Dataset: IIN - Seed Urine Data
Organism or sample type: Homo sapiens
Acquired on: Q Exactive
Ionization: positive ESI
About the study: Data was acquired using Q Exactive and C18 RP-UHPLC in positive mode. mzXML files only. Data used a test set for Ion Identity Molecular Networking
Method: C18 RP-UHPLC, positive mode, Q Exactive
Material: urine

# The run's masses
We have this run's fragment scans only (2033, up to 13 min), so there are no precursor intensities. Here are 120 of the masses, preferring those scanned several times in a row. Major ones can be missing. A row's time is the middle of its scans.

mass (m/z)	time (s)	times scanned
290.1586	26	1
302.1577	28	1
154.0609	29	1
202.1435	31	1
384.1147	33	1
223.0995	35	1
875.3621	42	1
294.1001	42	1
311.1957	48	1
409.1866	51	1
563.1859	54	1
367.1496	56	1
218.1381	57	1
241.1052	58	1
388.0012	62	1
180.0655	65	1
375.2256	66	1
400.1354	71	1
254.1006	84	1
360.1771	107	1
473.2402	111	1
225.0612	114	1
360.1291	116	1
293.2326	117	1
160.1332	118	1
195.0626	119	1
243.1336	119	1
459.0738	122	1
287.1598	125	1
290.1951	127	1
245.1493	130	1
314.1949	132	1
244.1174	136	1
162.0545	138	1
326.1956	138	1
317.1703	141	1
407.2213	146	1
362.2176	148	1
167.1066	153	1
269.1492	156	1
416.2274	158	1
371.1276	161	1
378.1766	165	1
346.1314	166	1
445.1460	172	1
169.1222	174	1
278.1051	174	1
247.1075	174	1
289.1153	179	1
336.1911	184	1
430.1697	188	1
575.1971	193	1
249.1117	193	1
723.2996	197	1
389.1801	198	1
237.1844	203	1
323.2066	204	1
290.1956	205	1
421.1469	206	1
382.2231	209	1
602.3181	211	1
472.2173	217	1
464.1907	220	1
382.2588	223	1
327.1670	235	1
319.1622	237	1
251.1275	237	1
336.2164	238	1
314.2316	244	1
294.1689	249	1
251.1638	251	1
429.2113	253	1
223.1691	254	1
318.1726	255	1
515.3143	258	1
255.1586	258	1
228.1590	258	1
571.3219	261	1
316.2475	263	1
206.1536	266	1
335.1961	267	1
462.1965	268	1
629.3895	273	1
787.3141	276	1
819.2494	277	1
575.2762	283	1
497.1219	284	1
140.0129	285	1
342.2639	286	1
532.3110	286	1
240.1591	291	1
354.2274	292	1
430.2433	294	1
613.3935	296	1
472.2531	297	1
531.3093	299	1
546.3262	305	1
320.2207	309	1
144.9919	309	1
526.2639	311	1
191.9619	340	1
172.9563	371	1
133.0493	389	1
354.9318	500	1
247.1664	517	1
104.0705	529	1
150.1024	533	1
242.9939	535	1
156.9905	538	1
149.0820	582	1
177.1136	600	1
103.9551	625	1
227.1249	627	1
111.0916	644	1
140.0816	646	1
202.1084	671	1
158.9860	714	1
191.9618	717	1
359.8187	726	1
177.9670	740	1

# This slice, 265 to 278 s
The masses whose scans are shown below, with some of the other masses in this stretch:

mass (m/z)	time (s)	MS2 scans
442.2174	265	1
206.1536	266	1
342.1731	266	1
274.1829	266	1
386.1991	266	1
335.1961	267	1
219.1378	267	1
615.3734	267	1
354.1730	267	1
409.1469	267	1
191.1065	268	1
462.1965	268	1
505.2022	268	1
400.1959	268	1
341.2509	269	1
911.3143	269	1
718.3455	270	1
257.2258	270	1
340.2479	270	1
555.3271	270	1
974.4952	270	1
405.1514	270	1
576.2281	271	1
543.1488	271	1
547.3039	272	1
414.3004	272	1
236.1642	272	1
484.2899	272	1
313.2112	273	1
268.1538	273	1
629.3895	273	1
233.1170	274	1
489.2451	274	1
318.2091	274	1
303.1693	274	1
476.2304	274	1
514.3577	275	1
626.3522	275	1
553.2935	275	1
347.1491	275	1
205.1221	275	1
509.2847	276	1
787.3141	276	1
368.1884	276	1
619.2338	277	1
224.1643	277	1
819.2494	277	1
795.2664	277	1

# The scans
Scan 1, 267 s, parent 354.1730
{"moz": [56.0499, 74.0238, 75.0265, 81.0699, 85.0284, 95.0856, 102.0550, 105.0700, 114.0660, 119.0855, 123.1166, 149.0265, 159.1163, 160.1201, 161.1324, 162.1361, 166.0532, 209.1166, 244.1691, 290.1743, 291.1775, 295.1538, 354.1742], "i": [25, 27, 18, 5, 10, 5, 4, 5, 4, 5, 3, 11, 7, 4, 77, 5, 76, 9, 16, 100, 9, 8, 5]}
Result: Likely formula C18H27NO4S ([M+H]+, ion C18H28NO4S+).
Peak formulas, by exact mass: 56.0499 C3H6N+ | 74.0238 C2H4NO2+ | 75.0265 C3H7S+ | 81.0699 C6H9+ | 85.0284 C4H5O2+ | 95.0856 C7H11+ | 102.0550 C4H8NO2+ | 105.0700 C8H9+ | 119.0855 C9H11+ | 149.0265 C5H9O3S+ | 159.1163 C12H15+ | 161.1324 C12H17+ | 166.0532 C5H12NO3S+ | 209.1166 C12H17O3+ | 244.1691 C16H22NO+ | 290.1743 C17H24NO3+ (loss of CH4OS) | 354.1742 C18H28NO4S+ (precursor)
Possible structures for C18H27NO4S [M+H]+ (probability): CCCCCc1cccc(CC(=O)N2CCS(=O)(=O)C(CO)C2)c1, p=0.14 | none of these, p=0.86

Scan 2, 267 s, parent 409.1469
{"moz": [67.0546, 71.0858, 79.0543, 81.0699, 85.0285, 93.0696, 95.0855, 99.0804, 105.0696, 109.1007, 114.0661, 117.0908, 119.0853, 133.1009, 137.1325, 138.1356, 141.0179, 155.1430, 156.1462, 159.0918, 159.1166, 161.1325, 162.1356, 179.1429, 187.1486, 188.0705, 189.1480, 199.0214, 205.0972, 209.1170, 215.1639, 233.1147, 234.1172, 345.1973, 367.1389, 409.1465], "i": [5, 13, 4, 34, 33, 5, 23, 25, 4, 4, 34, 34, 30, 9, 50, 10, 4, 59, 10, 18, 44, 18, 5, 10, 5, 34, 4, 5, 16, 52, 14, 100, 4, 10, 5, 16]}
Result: Neutral losses: C6H8O6 to 233.1147. By mass alone: 161.1325 C12H17+, 159.1166 C12H15+, 159.0918 C10H11N2+, 155.1430 C10H19O+, 137.1325 C10H17+, 133.1009 C10H13+, 119.0853 C9H11+, 117.0908 C6H13O2+, 114.0661 C4H8N3O+, 99.0804 C6H11O+, 95.0855 C7H11+, 85.0285 C4H5O2+, 81.0699 C6H9+, 71.0858 C5H11+. Commonly read as 159.0918 (tryptophan immonium), though other structures fit.

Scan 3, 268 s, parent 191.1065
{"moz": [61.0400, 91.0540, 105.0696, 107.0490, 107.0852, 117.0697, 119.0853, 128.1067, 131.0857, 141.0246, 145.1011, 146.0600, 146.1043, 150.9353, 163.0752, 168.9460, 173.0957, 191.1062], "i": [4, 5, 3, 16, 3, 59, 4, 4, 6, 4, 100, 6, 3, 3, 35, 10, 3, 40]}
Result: The ion is C12H15O2+.
Peak formulas, by exact mass: 91.0540 C7H7+ | 107.0490 C7H7O+ (loss of C5H8O) | 117.0697 C9H9+ (loss of C3H6O2) | 119.0853 C9H11+ (loss of C3H4O2) | 131.0857 C10H11+ (loss of C2H4O2) | 145.1011 C11H13+ (loss of CH2O2) | 163.0752 C10H11O2+ (loss of C2H4) | 191.1062 C12H15O2+ (precursor)

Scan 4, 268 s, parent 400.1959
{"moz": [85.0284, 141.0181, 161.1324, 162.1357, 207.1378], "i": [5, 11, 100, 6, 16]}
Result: Likely CC(C)Cc1ccc(C(C)C(=O)OC2OC(C(=O)O)C(O)C(O)C2O)cc1 or a close isomer (C19H26O8, [M+NH4]+). Class: Organooxygen compounds.
Peak formulas, by exact mass: 85.0284 C4H5O2+ | 141.0181 C6H5O4+ | 161.1324 C12H17+ | 207.1378 C13H19O2+

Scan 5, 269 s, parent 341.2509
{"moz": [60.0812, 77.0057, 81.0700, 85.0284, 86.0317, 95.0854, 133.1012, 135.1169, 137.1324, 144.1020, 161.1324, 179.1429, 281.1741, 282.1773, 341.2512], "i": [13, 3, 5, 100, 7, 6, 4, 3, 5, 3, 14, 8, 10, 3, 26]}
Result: Probably CAR 12:2, C19H33NO4, as [M+H]+. The selected precursor is its M+1 isotope peak.

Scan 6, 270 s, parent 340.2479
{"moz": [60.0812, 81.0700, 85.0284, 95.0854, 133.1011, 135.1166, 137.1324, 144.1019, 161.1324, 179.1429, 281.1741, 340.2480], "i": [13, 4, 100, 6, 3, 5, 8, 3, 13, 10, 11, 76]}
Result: Level 3: CAR 12:2 | C19H33NO4 | [M+H]+.
Peak formulas, by exact mass: 60.0812 C3H10N+ | 81.0700 C6H9+ | 85.0284 C4H5O2+ | 95.0854 C7H11+ | 135.1166 C10H15+ | 137.1324 C10H17+ | 161.1324 C12H17+ | 179.1429 C12H19O+ | 281.1741 C16H25O4+ (loss of C3H9N) | 340.2480 C19H34NO4+ (precursor)

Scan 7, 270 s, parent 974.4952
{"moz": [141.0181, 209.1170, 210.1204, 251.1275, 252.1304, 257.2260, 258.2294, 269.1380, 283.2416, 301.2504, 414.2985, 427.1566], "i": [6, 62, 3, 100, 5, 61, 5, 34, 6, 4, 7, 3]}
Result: Tentative composition C47H76NO20+.
Peak formulas, by exact mass: 141.0181 C6H5O4+ | 209.1170 C12H17O3+ | 251.1275 C14H19O4+ | 257.2260 C19H29+ | 269.1380 C14H21O5+ | 283.2416 C21H31+ | 414.2985 C26H40NO3+

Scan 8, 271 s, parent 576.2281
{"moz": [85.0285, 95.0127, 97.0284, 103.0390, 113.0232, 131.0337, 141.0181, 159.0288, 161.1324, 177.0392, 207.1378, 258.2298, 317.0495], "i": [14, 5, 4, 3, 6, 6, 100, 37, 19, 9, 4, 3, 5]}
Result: Likely formula C25H34O14 ([M+NH4]+, ion C25H38NO14+).
Peak formulas, by exact mass: 85.0285 C4H5O2+ | 95.0127 C5H3O2+ | 113.0232 C5H5O3+ | 131.0337 C5H7O4+ | 141.0181 C6H5O4+ | 159.0288 C6H7O5+ | 161.1324 C12H17+ | 177.0392 C6H9O6+ | 317.0495 C12H13O10+

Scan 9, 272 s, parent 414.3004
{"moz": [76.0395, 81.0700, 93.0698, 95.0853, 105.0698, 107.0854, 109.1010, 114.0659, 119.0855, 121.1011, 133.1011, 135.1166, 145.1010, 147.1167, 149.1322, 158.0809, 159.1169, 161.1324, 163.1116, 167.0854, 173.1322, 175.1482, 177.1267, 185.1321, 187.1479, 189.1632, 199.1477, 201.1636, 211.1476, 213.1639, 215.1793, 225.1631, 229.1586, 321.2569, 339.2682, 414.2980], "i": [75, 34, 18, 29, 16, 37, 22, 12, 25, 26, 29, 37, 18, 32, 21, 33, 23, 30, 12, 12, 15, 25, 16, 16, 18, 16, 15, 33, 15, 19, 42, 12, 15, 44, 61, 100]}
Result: The ion is C26H40NO3+. Class: Steroids and steroid derivatives.
Peak formulas, by exact mass: 76.0395 C2H6NO2+ | 81.0700 C6H9+ | 93.0698 C7H9+ | 95.0853 C7H11+ | 105.0698 C8H9+ | 107.0854 C8H11+ | 109.1010 C8H13+ | 119.0855 C9H11+ | 121.1011 C9H13+ | 133.1011 C10H13+ | 135.1166 C10H15+ | 145.1010 C11H13+ | 147.1167 C11H15+ | 149.1322 C11H17+ | 158.0809 C7H12NO3+ | 159.1169 C12H15+ | 161.1324 C12H17+ | 163.1116 C11H15O+ | 167.0854 C13H11+ | 173.1322 C13H17+ | 175.1482 C13H19+ | 177.1267 C12H17O+ | 185.1321 C14H17+ | 187.1479 C14H19+ | 189.1632 C14H21+ | 199.1477 C15H19+ | 201.1636 C15H21+ | 211.1476 C16H19+ | 213.1639 C16H21+ | 215.1793 C16H23+ | 225.1631 C17H21+ | 229.1586 C16H21O+ | 321.2569 C24H33+ (loss of C2H7NO3) | 339.2682 C24H35O+ (loss of C2H5NO2) | 414.2980 C26H40NO3+ (precursor)

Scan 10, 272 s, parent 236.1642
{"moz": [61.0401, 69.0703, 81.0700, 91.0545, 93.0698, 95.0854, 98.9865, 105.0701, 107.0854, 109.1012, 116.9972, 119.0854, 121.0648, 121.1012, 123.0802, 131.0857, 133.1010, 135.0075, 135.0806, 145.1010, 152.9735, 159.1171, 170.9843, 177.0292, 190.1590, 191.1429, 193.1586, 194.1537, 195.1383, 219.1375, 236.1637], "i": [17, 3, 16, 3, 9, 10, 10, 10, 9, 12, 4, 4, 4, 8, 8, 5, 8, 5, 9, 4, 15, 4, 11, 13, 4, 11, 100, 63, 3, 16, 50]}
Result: The ion is C14H22NO2+.
Peak formulas, by exact mass: 81.0700 C6H9+ | 93.0698 C7H9+ | 95.0854 C7H11+ | 105.0701 C8H9+ | 107.0854 C8H11+ | 109.1012 C8H13+ | 121.1012 C9H13+ | 123.0802 C8H11O+ | 131.0857 C10H11+ | 133.1010 C10H13+ | 135.0806 C9H11O+ | 145.1010 C11H13+ (loss of C3H9NO2) | 159.1171 C12H15+ (loss of C2H7NO2) | 191.1429 C13H19O+ (loss of CH3NO) | 193.1586 C13H21O+ (loss of HNCO) | 194.1537 C12H20NO+ (loss of C2H2O) | 219.1375 C14H19O2+ (loss of NH3) | 236.1637 C14H22NO2+ (precursor)

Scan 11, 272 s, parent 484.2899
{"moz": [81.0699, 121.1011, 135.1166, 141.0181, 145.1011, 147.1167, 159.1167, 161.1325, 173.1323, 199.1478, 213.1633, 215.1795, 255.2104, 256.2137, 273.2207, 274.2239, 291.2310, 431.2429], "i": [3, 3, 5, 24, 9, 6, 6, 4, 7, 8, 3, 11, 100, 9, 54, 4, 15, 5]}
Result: Likely Androsterone glucuronide, CC12CCC3C(CCC4CC(OC5OC(C(=O)O)C(O)C(O)C5O)CCC43C)C1CCC2=O or a close isomer (C25H38O8, [M+NH4]+). Class: Steroids and steroid derivatives.
Peak formulas, by exact mass: 135.1166 C10H15+ | 141.0181 C6H5O4+ | 145.1011 C11H13+ | 147.1167 C11H15+ | 159.1167 C12H15+ | 173.1323 C13H17+ | 199.1478 C15H19+ | 215.1795 C16H23+ | 255.2104 C19H27+ | 273.2207 C19H29O+ | 291.2310 C19H31O2+ | 431.2429 C25H35O6+ (loss of 2 H2O + NH3)

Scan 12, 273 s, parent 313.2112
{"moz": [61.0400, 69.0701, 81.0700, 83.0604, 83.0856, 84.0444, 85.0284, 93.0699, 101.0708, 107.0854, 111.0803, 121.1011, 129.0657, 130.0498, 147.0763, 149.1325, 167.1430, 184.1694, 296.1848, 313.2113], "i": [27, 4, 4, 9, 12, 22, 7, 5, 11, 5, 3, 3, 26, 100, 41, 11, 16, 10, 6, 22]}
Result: The ion is C16H29N2O4+. Class: Carboxylic acids and derivatives.
Peak formulas, by exact mass: 83.0604 C4H7N2+ | 83.0856 C6H11+ | 84.0444 C4H6NO+ | 85.0284 C4H5O2+ | 93.0699 C7H9+ | 101.0708 C4H9N2O+ | 107.0854 C8H11+ | 129.0657 C5H9N2O2+ | 130.0498 C5H8NO3+ | 147.0763 C5H11N2O3+ | 149.1325 C11H17+ | 167.1430 C11H19O+ | 184.1694 C11H22NO+ | 296.1848 C16H26NO4+ (loss of NH3) | 313.2113 C16H29N2O4+ (precursor)

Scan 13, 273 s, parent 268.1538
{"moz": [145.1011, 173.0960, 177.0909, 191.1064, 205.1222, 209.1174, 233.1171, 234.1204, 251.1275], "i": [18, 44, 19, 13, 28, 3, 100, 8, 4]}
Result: The ion is C14H22NO4+.
Peak formulas, by exact mass: 145.1011 C11H13+ | 173.0960 C12H13O+ | 177.0909 C11H13O2+ (loss of C3H9NO2) | 191.1064 C12H15O2+ (loss of C2H7NO2) | 205.1222 C13H17O2+ (loss of CH5NO2) | 233.1171 C14H17O3+ (loss of H2O + NH3) | 251.1275 C14H19O4+ (loss of NH3)

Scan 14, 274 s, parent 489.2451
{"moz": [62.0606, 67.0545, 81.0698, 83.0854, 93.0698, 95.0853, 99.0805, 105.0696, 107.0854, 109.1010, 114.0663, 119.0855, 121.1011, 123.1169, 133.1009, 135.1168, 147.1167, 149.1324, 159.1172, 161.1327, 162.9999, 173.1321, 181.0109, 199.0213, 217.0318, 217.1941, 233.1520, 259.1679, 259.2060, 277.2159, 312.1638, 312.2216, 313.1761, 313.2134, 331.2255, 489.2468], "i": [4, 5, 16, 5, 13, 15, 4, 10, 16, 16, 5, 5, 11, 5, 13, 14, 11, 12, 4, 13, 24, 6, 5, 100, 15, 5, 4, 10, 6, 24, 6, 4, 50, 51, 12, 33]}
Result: Comes out with scan 11, and the two masses fit one molecule, C25H38O8, as [M+NH4]+ there and [M+Na]+ here. [M+Na]+ of C25H38O8: Androsterone glucuronide, CC12CCC3C(CCC4CC(OC5OC(C(=O)O)C(O)C(O)C5O)CCC43C)C1CCC2=O, or an isomer much like it.
Peak formulas, by exact mass: 67.0545 C5H7+ | 81.0698 C6H9+ | 83.0854 C6H11+ | 93.0698 C7H9+ | 95.0853 C7H11+ | 105.0696 C8H9+ | 107.0854 C8H11+ | 109.1010 C8H13+ | 119.0855 C9H11+ | 121.1011 C9H13+ | 123.1169 C9H15+ | 133.1009 C10H13+ | 135.1168 C10H15+ | 147.1167 C11H15+ | 149.1324 C11H17+ | 159.1172 C12H15+ | 161.1327 C12H17+ | 162.9999 C6H4NaO4+ | 173.1321 C13H17+ | 181.0109 C6H6NaO5+ | 199.0213 C6H8NaO6+ | 217.0318 C6H10NaO7+ | 217.1941 C16H25+ | 233.1520 C13H22NaO2+ | 259.1679 C17H23O2+ | 259.2060 C18H27O+ | 277.2159 C18H29O2+ | 313.1761 C18H26NaO3+ | 313.2134 C19H30NaO2+ | 489.2468 C25H38NaO8+ (precursor)
Possible structures for C25H38O8 [M+Na]+ (probability): Androsterone glucuronide, CC12CCC3C(CCC4CC(OC5OC(C(=O)O)C(O)C(O)C5O)CCC43C)C1CCC2=O, p=0.47 | 5alpha-dihydrotestosterone 17-O-(beta-glucuronate), CC12CCC(=O)CC1CCC1C2CCC2(C)C(OC3OC(C(=O)O)C(O)C(O)C3O)CCC12, p=0.05 | none of these, p=0.48

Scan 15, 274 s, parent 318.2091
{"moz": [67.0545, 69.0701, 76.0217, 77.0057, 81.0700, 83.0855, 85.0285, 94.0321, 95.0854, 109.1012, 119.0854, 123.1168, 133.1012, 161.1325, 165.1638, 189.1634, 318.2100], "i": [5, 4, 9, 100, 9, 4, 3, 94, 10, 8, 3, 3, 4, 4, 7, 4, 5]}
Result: The ion is C16H32NO3S+.
Peak formulas, by exact mass: 67.0545 C5H7+ | 76.0217 C2H6NS+ | 77.0057 C2H5OS+ | 81.0700 C6H9+ | 94.0321 C2H8NOS+ | 95.0854 C7H11+ | 109.1012 C8H13+ | 133.1012 C10H13+ | 161.1325 C12H17+ | 165.1638 C12H21+ | 189.1634 C14H21+ | 318.2100 C16H32NO3S+ (precursor)

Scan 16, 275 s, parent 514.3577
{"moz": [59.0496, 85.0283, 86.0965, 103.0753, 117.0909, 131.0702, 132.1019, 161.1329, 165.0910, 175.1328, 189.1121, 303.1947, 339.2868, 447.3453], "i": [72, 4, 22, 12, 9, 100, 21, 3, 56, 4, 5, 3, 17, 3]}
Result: The ion is C24H52NO10+.
Peak formulas, by exact mass: 59.0496 C3H7O+ | 103.0753 C5H11O2+ | 117.0909 C6H13O2+ | 131.0702 C6H11O3+ | 165.0910 C10H13O2+ | 189.1121 C9H17O4+

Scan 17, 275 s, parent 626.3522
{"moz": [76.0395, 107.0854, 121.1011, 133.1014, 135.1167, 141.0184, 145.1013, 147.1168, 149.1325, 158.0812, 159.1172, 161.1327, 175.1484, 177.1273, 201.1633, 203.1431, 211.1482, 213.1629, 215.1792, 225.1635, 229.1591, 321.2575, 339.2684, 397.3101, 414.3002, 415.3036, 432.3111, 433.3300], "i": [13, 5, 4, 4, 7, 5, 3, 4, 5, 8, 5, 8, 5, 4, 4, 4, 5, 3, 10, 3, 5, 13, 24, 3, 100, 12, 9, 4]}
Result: Likely formula C32H51NO11 ([M+H]+, ion C32H52NO11+). Class: Steroids and steroid derivatives.
Peak formulas, by exact mass: 76.0395 C2H6NO2+ | 107.0854 C8H11+ | 121.1011 C9H13+ | 135.1167 C10H15+ | 141.0184 C6H5O4+ | 149.1325 C11H17+ | 158.0812 C7H12NO3+ | 159.1172 C12H15+ | 161.1327 C12H17+ | 175.1484 C13H19+ | 201.1633 C15H21+ | 203.1431 C14H19O+ | 211.1482 C16H19+ | 215.1792 C16H23+ | 229.1591 C16H21O+ | 321.2575 C24H33+ | 339.2684 C24H35O+ | 414.3002 C26H40NO3+ | 432.3111 C26H42NO4+
Possible structures for C32H51NO11 [M+H]+ (probability): Glycochenodeoxycholic acid 3-glucuronide, CC(CCC(=O)NCC(=O)O)C1CCC2C3C(O)CC4CC(OC5OC(C(=O)O)C(O)C(O)C5O)CCC4(C)C3CCC12C, p=0.17 | CC(CCC(=O)NCC(=O)O)C1CCC2C3CCC4CC(OC5OC(C(=O)O)C(O)C(O)C5O)CCC4(C)C3CC(O)C12C (in silico), p=0.12 | none of these, p=0.71

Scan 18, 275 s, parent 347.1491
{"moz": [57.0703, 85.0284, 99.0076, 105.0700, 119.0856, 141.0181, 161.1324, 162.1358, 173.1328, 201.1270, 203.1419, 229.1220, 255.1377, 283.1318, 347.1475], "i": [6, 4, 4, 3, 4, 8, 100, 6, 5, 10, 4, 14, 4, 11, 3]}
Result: Tentative composition C19H23O6+.
Peak formulas, by exact mass: 57.0703 C4H9+ | 99.0076 C4H3O3+ | 119.0856 C9H11+ | 141.0181 C6H5O4+ | 161.1324 C12H17+ | 173.1328 C13H17+ | 201.1270 C14H17O+ | 229.1220 C15H17O2+ | 283.1318 C18H19O3+ (loss of CH2O2 + H2O) | 347.1475 C19H23O6+ (precursor)

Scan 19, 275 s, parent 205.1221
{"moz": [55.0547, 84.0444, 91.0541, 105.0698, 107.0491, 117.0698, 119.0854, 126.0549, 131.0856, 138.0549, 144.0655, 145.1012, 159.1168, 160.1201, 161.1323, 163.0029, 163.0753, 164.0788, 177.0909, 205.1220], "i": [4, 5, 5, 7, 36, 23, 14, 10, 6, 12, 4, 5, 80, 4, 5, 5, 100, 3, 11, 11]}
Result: The ion is C13H17O2+. Class: Phenylpropanoic acids.
Peak formulas, by exact mass: 91.0541 C7H7+ | 105.0698 C8H9+ | 107.0491 C7H7O+ (loss of C6H10O) | 117.0698 C9H9+ (loss of C4H8O2) | 119.0854 C9H11+ (loss of C4H6O2) | 131.0856 C10H11+ (loss of C3H6O2) | 145.1012 C11H13+ (loss of C2H4O2) | 159.1168 C12H15+ (loss of CH2O2) | 161.1323 C12H17+ (loss of CO2) | 163.0753 C10H11O2+ (loss of C3H6) | 177.0909 C11H13O2+ (loss of C2H4) | 205.1220 C13H17O2+ (precursor)

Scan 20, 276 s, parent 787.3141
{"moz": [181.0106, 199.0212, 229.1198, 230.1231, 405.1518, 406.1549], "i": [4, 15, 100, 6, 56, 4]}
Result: The ion is C38H52NaO16+. Class: Organooxygen compounds.
Peak formulas, by exact mass: 199.0212 C6H8NaO6+ | 229.1198 C13H18NaO2+ | 405.1518 C19H26NaO8+

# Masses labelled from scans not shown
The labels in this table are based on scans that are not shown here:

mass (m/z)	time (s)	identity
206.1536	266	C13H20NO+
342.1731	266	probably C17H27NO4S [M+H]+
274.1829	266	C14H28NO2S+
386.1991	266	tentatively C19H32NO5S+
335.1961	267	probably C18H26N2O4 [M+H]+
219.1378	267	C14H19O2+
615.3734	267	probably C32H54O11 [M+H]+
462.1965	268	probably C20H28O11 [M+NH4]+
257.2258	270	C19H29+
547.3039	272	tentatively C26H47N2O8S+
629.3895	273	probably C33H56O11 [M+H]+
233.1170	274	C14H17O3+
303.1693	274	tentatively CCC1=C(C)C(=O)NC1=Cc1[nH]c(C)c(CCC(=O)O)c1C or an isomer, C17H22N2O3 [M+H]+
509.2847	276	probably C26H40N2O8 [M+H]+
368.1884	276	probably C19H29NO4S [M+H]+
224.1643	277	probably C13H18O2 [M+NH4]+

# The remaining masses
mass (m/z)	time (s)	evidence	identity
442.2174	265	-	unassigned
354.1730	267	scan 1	probably C18H27NO4S [M+H]+
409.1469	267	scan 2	unassigned
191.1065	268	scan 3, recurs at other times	C12H15O2+ (perhaps background, or a peak's tail)
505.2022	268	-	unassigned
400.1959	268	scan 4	likely CC(C)Cc1ccc(C(C)C(=O)OC2OC(C(=O)O)C(O)C(O)C2O)cc1 or an isomer, C19H26O8 [M+NH4]+
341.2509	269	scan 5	perhaps an isotope peak of C19H34NO4+
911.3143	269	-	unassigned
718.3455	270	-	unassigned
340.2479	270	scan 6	CAR 12:2, C19H33NO4 [M+H]+
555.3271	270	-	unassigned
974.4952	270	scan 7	tentatively C47H76NO20+
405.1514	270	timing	probably [M+Na]+ of the molecule that gives 400.1959 (C19H26O8)
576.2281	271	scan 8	probably C25H34O14 [M+NH4]+
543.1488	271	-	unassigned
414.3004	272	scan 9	C26H40NO3+
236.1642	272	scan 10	C14H22NO2+
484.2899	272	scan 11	likely Androsterone glucuronide or an isomer, C25H38O8 [M+NH4]+
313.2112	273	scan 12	C16H29N2O4+
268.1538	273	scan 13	C14H22NO4+
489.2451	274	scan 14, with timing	probably [M+Na]+ of the molecule that gives 484.2899 (likely Androsterone glucuronide or an isomer)
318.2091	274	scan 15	C16H32NO3S+
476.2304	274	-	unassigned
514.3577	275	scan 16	C24H52NO10+
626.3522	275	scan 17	probably C32H51NO11 [M+H]+
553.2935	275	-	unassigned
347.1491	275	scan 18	tentatively C19H23O6+
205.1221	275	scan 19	C13H17O2+
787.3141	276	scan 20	C38H52NaO16+
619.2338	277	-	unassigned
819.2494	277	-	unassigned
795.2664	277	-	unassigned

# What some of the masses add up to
- At 268 s, 2 masses probably come from one molecule, likely CC(C)Cc1ccc(C(C)C(=O)OC2OC(C(=O)O)C(O)C(O)C2O)cc1 or an isomer (C19H26O8): 400.1959 [M+NH4]+ and 405.1514 [M+Na]+.
- At 272 s, 2 masses probably come from one molecule, likely Androsterone glucuronide or an isomer (C25H38O8): 484.2899 [M+NH4]+ and 489.2451 [M+Na]+.